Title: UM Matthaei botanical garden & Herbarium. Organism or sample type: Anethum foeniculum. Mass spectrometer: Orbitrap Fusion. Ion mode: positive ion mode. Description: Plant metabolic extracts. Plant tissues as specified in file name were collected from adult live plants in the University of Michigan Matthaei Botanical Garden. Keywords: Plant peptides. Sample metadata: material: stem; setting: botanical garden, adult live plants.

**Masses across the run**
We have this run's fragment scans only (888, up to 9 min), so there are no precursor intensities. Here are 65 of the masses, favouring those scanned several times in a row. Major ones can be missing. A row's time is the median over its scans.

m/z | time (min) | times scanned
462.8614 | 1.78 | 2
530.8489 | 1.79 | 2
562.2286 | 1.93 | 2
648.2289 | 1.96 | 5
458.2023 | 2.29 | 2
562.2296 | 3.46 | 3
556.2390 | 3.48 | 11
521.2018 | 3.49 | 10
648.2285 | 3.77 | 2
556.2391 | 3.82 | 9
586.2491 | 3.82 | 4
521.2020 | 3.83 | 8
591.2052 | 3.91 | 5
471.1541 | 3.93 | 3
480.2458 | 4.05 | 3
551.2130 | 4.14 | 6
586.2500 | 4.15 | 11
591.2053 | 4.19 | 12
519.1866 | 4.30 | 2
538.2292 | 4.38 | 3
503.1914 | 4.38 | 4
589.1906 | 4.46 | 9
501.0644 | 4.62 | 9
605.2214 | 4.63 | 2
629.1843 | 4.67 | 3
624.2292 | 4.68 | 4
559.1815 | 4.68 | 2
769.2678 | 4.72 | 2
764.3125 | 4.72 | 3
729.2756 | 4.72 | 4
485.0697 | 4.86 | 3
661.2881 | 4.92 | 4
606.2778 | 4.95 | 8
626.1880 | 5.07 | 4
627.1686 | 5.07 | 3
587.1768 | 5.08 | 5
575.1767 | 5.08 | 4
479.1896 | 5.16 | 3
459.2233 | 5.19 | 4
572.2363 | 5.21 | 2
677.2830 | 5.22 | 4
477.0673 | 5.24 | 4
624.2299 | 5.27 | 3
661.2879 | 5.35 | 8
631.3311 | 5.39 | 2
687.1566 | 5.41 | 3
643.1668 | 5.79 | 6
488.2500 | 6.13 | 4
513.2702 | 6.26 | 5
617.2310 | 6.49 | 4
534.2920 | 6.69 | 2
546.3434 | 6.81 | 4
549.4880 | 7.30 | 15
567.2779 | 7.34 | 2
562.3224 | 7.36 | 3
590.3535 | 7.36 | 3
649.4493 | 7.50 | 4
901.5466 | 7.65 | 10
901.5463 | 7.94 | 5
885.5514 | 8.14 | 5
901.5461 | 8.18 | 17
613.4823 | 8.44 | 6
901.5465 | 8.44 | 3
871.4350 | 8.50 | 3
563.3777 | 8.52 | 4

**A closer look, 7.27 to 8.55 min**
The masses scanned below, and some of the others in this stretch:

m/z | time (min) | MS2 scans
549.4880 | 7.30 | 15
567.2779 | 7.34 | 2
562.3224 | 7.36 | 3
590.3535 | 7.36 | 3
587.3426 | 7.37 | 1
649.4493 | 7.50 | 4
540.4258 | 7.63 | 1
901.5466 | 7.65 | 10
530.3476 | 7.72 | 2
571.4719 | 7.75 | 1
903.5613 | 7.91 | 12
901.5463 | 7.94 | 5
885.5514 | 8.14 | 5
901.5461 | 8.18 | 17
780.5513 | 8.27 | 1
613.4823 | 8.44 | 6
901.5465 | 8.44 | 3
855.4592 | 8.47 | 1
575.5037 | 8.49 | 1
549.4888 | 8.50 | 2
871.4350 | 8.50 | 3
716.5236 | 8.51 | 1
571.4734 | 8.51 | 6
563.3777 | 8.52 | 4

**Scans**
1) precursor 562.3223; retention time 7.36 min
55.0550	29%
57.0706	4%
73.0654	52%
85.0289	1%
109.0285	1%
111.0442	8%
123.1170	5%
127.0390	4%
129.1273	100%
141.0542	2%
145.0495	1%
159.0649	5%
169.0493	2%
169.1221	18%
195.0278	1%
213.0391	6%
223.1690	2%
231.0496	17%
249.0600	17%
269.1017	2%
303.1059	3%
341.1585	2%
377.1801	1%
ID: Best ion formula, uncertain: C27H48NO11+.
Assigned peaks: m/z 55.0550 C4H7+; m/z 73.0654 C4H9O+; m/z 111.0442 C6H7O2+; m/z 123.1170 C9H15+; m/z 127.0390 C6H7O3+; m/z 129.1273 C8H17O+; m/z 159.0649 C7H11O4+; m/z 169.1221 C10H17O2+; m/z 213.0391 C9H9O6+; m/z 231.0496 C9H11O7+; m/z 249.0600 C9H13O8+

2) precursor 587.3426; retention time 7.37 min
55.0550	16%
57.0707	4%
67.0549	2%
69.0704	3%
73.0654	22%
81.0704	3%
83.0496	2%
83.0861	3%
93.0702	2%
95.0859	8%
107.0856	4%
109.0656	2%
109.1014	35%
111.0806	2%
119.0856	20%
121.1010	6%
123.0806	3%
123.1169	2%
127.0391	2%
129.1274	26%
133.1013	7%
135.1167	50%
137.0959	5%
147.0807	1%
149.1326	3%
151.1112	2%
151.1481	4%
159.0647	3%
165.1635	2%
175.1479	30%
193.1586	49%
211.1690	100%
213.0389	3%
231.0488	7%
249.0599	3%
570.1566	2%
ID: Ion formula C30H51O11+; adduct and structure open.
Assigned peaks: m/z 55.0550 C4H7+; m/z 73.0654 C4H9O+; m/z 95.0859 C7H11+; m/z 107.0856 C8H11+; m/z 109.1014 C8H13+; m/z 119.0856 C9H11+; m/z 121.1010 C9H13+; m/z 129.1274 C8H17O+; m/z 133.1013 C10H13+; m/z 135.1167 C10H15+; m/z 137.0959 C9H13O+; m/z 151.1481 C11H19+; m/z 175.1479 C13H19+; m/z 193.1586 C13H21O+; m/z 211.1690 C13H23O2+

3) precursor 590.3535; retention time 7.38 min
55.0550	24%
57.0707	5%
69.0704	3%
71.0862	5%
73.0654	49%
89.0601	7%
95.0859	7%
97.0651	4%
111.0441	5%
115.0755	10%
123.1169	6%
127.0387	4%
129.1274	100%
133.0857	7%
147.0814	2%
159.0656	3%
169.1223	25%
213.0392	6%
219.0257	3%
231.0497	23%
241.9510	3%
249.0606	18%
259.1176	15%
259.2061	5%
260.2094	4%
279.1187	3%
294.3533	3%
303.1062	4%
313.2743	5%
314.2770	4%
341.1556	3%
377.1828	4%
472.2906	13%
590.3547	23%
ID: Best ion formula, uncertain: C29H52NO11+. The call may need more than this one scan.
Assigned peaks: m/z 55.0550 C4H7+; m/z 57.0707 C4H9+; m/z 71.0862 C5H11+; m/z 73.0654 C4H9O+; m/z 89.0601 C4H9O2+; m/z 95.0859 C7H11+; m/z 111.0441 C6H7O2+; m/z 115.0755 C6H11O2+; m/z 123.1169 C9H15+; m/z 129.1274 C8H17O+; m/z 133.0857 C6H13O3+; m/z 169.1223 C10H17O2+; m/z 213.0392 C9H9O6+; m/z 231.0497 C9H11O7+; m/z 249.0606 C9H13O8+; m/z 259.1176 C12H19O6+; m/z 259.2061 C18H27O+; m/z 313.2743 C19H37O3+; m/z 377.1828 C17H29O9+; m/z 472.2906 C24H42NO8+ (loss of C5H10O3); m/z 590.3547 C29H52NO11+ precursor

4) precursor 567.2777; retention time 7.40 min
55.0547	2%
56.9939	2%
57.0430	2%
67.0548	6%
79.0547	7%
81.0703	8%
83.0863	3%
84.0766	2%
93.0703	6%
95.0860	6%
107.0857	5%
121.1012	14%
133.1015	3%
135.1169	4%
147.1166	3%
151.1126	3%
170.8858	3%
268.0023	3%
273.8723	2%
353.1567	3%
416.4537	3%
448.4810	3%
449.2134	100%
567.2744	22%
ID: Best ion formula, uncertain: C27H44NaO11+.
Assigned peaks: m/z 67.0548 C5H7+; m/z 79.0547 C6H7+; m/z 81.0703 C6H9+; m/z 93.0703 C7H9+; m/z 95.0860 C7H11+; m/z 107.0857 C8H11+; m/z 121.1012 C9H13+; m/z 135.1169 C10H15+; m/z 449.2134 C22H34NaO8+ (loss of C5H10O3); m/z 567.2744 C27H44NaO11+ precursor

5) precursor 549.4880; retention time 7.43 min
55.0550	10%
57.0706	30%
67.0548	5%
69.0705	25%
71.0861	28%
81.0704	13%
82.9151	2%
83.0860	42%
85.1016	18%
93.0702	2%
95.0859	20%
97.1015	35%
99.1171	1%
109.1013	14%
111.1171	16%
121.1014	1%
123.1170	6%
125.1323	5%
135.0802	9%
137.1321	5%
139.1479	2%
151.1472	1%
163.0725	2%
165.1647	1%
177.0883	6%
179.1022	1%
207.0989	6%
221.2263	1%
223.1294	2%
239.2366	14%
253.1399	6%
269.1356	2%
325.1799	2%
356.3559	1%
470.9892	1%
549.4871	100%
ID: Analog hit: DG 34:1 | [M+H-H2O]+ | delta -28.0313 | -C2H4. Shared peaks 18, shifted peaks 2. That gives C35H65O4+. The link is tentative.
Assigned peaks: m/z 55.0550 C4H7+; m/z 57.0706 C4H9+; m/z 67.0548 C5H7+; m/z 69.0705 C5H9+; m/z 71.0861 C5H11+; m/z 81.0704 C6H9+; m/z 83.0860 C6H11+; m/z 85.1016 C6H13+; m/z 93.0702 C7H9+; m/z 95.0859 C7H11+; m/z 97.1015 C7H13+; m/z 109.1013 C8H13+; m/z 111.1171 C8H15+; m/z 121.1014 C9H13+; m/z 123.1170 C9H15+; m/z 125.1323 C9H17+; m/z 137.1321 C10H17+; m/z 165.1647 C12H21+; m/z 239.2366 C16H31O+; m/z 549.4871 C35H65O4+ precursor

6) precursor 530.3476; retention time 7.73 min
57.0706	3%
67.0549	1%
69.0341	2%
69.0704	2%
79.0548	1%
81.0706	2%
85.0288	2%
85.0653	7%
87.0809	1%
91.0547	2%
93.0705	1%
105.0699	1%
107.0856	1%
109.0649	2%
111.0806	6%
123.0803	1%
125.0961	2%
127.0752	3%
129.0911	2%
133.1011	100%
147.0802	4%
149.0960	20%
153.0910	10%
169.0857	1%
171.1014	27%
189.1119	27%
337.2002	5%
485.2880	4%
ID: Likely formula C31H44O6 ([M+NH4]+, ion C31H48NO6+).
Assigned peaks: m/z 85.0653 C5H9O+; m/z 111.0806 C7H11O+; m/z 133.1011 C10H13+; m/z 149.0960 C10H13O+; m/z 153.0910 C9H13O2+; m/z 171.1014 C9H15O3+; m/z 189.1119 C9H17O4+; m/z 337.2002 C19H29O5+ (loss of C12H19NO); m/z 485.2880 C29H41O6+ (loss of C2H7N)

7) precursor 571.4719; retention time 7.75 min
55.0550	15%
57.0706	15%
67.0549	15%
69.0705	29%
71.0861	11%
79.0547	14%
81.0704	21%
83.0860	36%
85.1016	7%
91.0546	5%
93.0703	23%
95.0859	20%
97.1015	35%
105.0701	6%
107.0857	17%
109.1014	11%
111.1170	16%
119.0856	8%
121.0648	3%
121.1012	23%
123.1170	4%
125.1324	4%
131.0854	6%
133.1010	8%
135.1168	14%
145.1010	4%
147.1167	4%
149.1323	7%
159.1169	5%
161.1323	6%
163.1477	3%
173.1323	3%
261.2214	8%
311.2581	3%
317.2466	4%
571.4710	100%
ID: Best ion formula, uncertain: C37H63O4+.
Assigned peaks: m/z 55.0550 C4H7+; m/z 57.0706 C4H9+; m/z 67.0549 C5H7+; m/z 69.0705 C5H9+; m/z 71.0861 C5H11+; m/z 79.0547 C6H7+; m/z 81.0704 C6H9+; m/z 83.0860 C6H11+; m/z 85.1016 C6H13+; m/z 91.0546 C7H7+; m/z 93.0703 C7H9+; m/z 95.0859 C7H11+; m/z 97.1015 C7H13+; m/z 105.0701 C8H9+; m/z 107.0857 C8H11+; m/z 109.1014 C8H13+; m/z 111.1170 C8H15+; m/z 119.0856 C9H11+; m/z 121.0648 C8H9O+; m/z 121.1012 C9H13+; m/z 123.1170 C9H15+; m/z 125.1324 C9H17+; m/z 131.0854 C10H11+; m/z 133.1010 C10H13+; m/z 135.1168 C10H15+; m/z 145.1010 C11H13+; m/z 147.1167 C11H15+; m/z 149.1323 C11H17+; m/z 159.1169 C12H15+; m/z 161.1323 C12H17+; m/z 163.1477 C12H19+; m/z 173.1323 C13H17+; m/z 261.2214 C18H29O+; m/z 311.2581 C19H35O3+; m/z 317.2466 C21H33O2+; m/z 571.4710 C37H63O4+ precursor

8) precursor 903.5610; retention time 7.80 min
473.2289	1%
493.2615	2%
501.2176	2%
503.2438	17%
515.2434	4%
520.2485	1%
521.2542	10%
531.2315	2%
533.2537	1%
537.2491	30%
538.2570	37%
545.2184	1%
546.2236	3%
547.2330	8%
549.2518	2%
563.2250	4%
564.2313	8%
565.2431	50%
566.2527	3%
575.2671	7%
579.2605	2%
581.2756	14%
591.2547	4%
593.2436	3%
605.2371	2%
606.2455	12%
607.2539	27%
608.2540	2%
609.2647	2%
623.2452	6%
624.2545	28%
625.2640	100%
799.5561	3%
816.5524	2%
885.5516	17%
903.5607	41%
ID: [M+H]+ of C55H74N4O7; a weak lead is C=Cc1c(C)c2cc3nc(c4c5nc(cc6[nH]c(cc1[nH]2)c(C)c6CC)C(C)=C5C(=O)OC4(O)C(=O)OC)C(CCC(=O)OCC=C(C)CCCC(C)CCCC(C)CCCC(C)C)C3C or something close to it.
Assigned peaks: m/z 537.2491 C32H33N4O4+; m/z 547.2330 C33H31N4O4+; m/z 565.2431 C33H33N4O5+; m/z 575.2671 C35H35N4O4+; m/z 581.2756 C34H37N4O5+; m/z 606.2455 C35H34N4O6+•; m/z 607.2539 C35H35N4O6+; m/z 625.2640 C35H37N4O7+; m/z 885.5516 C55H73N4O6+ (loss of H2O); m/z 903.5607 C55H75N4O7+ precursor

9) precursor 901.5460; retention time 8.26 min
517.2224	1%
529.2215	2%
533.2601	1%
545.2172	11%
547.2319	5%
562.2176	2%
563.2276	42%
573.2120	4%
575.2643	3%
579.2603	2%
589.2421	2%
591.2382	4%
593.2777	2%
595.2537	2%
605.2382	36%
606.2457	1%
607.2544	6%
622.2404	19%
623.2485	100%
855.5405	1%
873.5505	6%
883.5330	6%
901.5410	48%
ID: Best ion formula, uncertain: C55H73N4O7+.
Assigned peaks: m/z 545.2172 C33H29N4O4+; m/z 563.2276 C33H31N4O5+; m/z 591.2382 C37H35O7+; m/z 605.2382 C35H33N4O6+; m/z 607.2544 C35H35N4O6+; m/z 622.2404 C35H34N4O7+•; m/z 623.2485 C35H35N4O7+; m/z 873.5505 C54H73N4O6+ (loss of CO); m/z 883.5330 C55H71N4O6+ (loss of H2O); m/z 901.5410 C55H73N4O7+ precursor
Chance of each structure for C55H72N4O7 [M+H]+: C=CC1=C(C)C2=NC1=CC1=NC(=C(CC)C1=CO)C=c1[nH]c3c(c1C)C(=O)C(O)(C(=O)OC)C=3C1=NC(=C2)C(C)C1CCC(=O)OCC=C(C)CCCC(C)CCCC(C)CCCC(C)C, p=50%; other, p=50%

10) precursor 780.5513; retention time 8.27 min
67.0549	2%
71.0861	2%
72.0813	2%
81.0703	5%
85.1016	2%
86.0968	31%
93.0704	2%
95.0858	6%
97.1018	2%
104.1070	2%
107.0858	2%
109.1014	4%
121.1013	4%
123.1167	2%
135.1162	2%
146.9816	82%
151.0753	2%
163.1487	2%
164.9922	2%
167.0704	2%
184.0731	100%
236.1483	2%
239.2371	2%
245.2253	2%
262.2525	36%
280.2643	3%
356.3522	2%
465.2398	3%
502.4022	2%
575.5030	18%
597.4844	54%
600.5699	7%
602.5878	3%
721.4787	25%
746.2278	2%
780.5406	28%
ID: Ion formula C42H80NNaO8P+; adduct and structure open. Class: Glycerophospholipids.
Assigned peaks: m/z 81.0703 C6H9+; m/z 86.0968 C5H12N+; m/z 95.0858 C7H11+; m/z 146.9816 C2H5NaO4P+; m/z 262.2525 C18H32N+; m/z 721.4787 C39H71NaO8P+ (loss of C3H9N)

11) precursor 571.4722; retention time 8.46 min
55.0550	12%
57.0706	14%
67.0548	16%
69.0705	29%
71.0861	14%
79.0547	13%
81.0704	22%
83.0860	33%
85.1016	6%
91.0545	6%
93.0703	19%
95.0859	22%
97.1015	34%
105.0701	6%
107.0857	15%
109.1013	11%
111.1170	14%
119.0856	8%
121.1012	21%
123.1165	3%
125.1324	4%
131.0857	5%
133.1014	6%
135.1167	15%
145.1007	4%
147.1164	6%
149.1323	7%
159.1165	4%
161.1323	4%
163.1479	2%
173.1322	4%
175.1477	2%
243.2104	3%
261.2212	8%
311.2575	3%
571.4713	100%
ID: Best ion formula, uncertain: C37H63O4+.
Assigned peaks: m/z 55.0550 C4H7+; m/z 57.0706 C4H9+; m/z 67.0548 C5H7+; m/z 69.0705 C5H9+; m/z 71.0861 C5H11+; m/z 79.0547 C6H7+; m/z 81.0704 C6H9+; m/z 83.0860 C6H11+; m/z 85.1016 C6H13+; m/z 91.0545 C7H7+; m/z 93.0703 C7H9+; m/z 95.0859 C7H11+; m/z 97.1015 C7H13+; m/z 105.0701 C8H9+; m/z 107.0857 C8H11+; m/z 109.1013 C8H13+; m/z 111.1170 C8H15+; m/z 119.0856 C9H11+; m/z 121.1012 C9H13+; m/z 123.1165 C9H15+; m/z 125.1324 C9H17+; m/z 131.0857 C10H11+; m/z 133.1014 C10H13+; m/z 135.1167 C10H15+; m/z 145.1007 C11H13+; m/z 147.1164 C11H15+; m/z 149.1323 C11H17+; m/z 159.1165 C12H15+; m/z 161.1323 C12H17+; m/z 163.1479 C12H19+; m/z 173.1322 C13H17+; m/z 175.1477 C13H19+; m/z 243.2104 C18H27+; m/z 261.2212 C18H29O+; m/z 311.2575 C19H35O3+; m/z 571.4713 C37H63O4+ precursor

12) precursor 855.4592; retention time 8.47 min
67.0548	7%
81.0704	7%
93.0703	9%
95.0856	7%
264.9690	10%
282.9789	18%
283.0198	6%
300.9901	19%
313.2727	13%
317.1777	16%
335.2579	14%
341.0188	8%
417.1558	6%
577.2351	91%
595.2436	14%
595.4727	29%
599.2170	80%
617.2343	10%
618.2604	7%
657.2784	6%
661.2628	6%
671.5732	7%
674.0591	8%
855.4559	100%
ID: Small ions: 95.0856 C7H11+, 93.0703 C7H9+, 81.0704 C6H9+, 67.0548 C5H7+.

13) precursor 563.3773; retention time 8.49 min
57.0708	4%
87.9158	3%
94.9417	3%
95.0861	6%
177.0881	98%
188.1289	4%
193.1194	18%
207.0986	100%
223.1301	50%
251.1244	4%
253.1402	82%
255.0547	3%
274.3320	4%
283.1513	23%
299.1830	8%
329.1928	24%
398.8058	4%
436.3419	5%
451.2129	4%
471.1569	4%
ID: Formula candidates: C27H56NaO10+ 0.15. Small ions: 95.0861 C7H11+.

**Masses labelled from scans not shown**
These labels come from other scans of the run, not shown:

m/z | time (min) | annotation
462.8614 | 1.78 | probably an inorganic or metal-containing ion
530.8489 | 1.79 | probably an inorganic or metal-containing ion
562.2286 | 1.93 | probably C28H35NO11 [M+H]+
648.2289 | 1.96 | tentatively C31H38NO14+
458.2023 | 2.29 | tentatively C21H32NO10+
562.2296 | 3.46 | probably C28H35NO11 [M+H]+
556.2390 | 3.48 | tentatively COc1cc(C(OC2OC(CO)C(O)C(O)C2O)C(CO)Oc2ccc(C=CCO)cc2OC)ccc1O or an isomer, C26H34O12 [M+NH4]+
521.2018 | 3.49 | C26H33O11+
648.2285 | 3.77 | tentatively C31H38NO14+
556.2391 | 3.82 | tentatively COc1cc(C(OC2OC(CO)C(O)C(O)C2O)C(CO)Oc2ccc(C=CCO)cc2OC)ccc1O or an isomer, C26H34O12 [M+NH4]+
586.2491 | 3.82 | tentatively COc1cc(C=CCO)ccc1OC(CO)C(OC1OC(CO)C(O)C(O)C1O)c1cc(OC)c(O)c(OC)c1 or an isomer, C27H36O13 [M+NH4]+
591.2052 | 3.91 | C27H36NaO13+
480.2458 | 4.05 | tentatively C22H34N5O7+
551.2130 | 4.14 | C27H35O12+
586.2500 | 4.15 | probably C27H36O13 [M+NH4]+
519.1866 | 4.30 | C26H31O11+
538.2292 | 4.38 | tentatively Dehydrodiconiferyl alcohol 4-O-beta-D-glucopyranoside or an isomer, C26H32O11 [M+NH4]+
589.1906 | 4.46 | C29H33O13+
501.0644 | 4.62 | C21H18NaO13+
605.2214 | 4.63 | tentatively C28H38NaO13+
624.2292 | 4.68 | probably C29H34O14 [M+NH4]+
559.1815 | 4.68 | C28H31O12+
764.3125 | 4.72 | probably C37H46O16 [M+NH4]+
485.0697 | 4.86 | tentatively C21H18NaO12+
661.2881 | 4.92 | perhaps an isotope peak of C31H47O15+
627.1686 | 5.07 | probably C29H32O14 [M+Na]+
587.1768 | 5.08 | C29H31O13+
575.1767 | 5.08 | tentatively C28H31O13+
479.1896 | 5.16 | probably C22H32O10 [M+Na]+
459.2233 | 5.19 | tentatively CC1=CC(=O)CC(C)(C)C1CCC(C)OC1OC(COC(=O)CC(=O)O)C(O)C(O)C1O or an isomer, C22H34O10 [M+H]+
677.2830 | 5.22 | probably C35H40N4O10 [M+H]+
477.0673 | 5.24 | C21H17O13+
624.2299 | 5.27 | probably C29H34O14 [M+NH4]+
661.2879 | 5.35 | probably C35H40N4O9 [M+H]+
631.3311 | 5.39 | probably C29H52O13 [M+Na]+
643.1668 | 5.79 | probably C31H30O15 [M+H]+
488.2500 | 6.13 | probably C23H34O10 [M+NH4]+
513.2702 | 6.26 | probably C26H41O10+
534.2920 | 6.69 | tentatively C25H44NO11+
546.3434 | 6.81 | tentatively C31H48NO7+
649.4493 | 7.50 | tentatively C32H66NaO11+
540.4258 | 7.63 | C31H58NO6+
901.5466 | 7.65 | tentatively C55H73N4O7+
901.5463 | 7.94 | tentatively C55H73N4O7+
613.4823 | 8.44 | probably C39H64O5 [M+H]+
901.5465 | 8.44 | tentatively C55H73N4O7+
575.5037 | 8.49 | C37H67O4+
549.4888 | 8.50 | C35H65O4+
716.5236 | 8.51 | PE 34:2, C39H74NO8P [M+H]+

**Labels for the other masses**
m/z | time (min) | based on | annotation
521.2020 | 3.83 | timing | probably [M+H-H2O]+ of the molecule that gives 556.2391 (C26H34O12)
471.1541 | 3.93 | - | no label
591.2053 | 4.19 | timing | probably [M+Na]+ of the molecule that gives 586.2500 (C27H36O13)
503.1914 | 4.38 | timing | probably [M+H-H2O]+ of the molecule that gives 538.2292 (C26H32O11)
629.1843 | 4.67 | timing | probably [M+Na]+ of the molecule that gives 624.2292 (C29H34O14)
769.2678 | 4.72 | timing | probably [M+Na]+ of the molecule that gives 764.3125 (C37H46O16)
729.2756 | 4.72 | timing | probably [M+H-H2O]+ of the molecule that gives 764.3125 (C37H46O16)
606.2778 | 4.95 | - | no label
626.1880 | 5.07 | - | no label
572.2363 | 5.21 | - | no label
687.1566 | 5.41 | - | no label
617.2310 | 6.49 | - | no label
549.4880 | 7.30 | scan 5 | C35H65O4+
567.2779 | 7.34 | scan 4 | tentatively C27H44NaO11+
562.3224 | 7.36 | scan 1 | tentatively C27H48NO11+
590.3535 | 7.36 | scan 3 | tentatively C29H52NO11+
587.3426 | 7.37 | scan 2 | C30H51O11+
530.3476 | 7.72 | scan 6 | probably C31H44O6 [M+NH4]+
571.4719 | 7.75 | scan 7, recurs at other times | tentatively C37H63O4+ (perhaps background, or a peak's tail)
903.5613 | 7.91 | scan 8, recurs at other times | tentatively C=Cc1c(C)c2cc3nc(c4c5nc(cc6[nH]c(cc1[nH]2)c(C)c6CC)C(C)=C5C(=O)OC4(O)C(=O)OC)C(CCC(=O)OCC=C(C)CCCC(C)CCCC(C)CCCC(C)C)C3C or an isomer, C55H74N4O7 [M+H]+ (perhaps background, or a peak's tail)
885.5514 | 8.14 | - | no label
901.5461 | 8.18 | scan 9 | tentatively C55H73N4O7+
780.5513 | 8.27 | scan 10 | C42H80NNaO8P+
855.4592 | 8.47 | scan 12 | no label
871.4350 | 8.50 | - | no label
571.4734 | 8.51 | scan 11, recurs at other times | tentatively C37H63O4+ (perhaps background, or a peak's tail)
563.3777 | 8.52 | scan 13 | no label

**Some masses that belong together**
- At 3.82 min, 2 masses probably come from one molecule, tentatively COc1cc(C(OC2OC(CO)C(O)C(O)C2O)C(CO)Oc2ccc(C=CCO)cc2OC)ccc1O or an isomer (C26H34O12): 556.2391 [M+NH4]+ and 521.2020 [M+H-H2O]+.
- At 4.15 min, 2 masses probably come from one molecule, C27H36O13: 586.2500 [M+NH4]+ and 591.2053 [M+Na]+.
- At 4.38 min, 2 masses probably come from one molecule, tentatively Dehydrodiconiferyl alcohol 4-O-beta-D-glucopyranoside or an isomer (C26H32O11): 538.2292 [M+NH4]+ and 503.1914 [M+H-H2O]+.
- At 4.68 min, 2 masses probably come from one molecule, C29H34O14: 624.2292 [M+NH4]+ and 629.1843 [M+Na]+.
- At 4.72 min, 3 masses probably come from one molecule, C37H46O16: 764.3125 [M+NH4]+, 769.2678 [M+Na]+ and 729.2756 [M+H-H2O]+.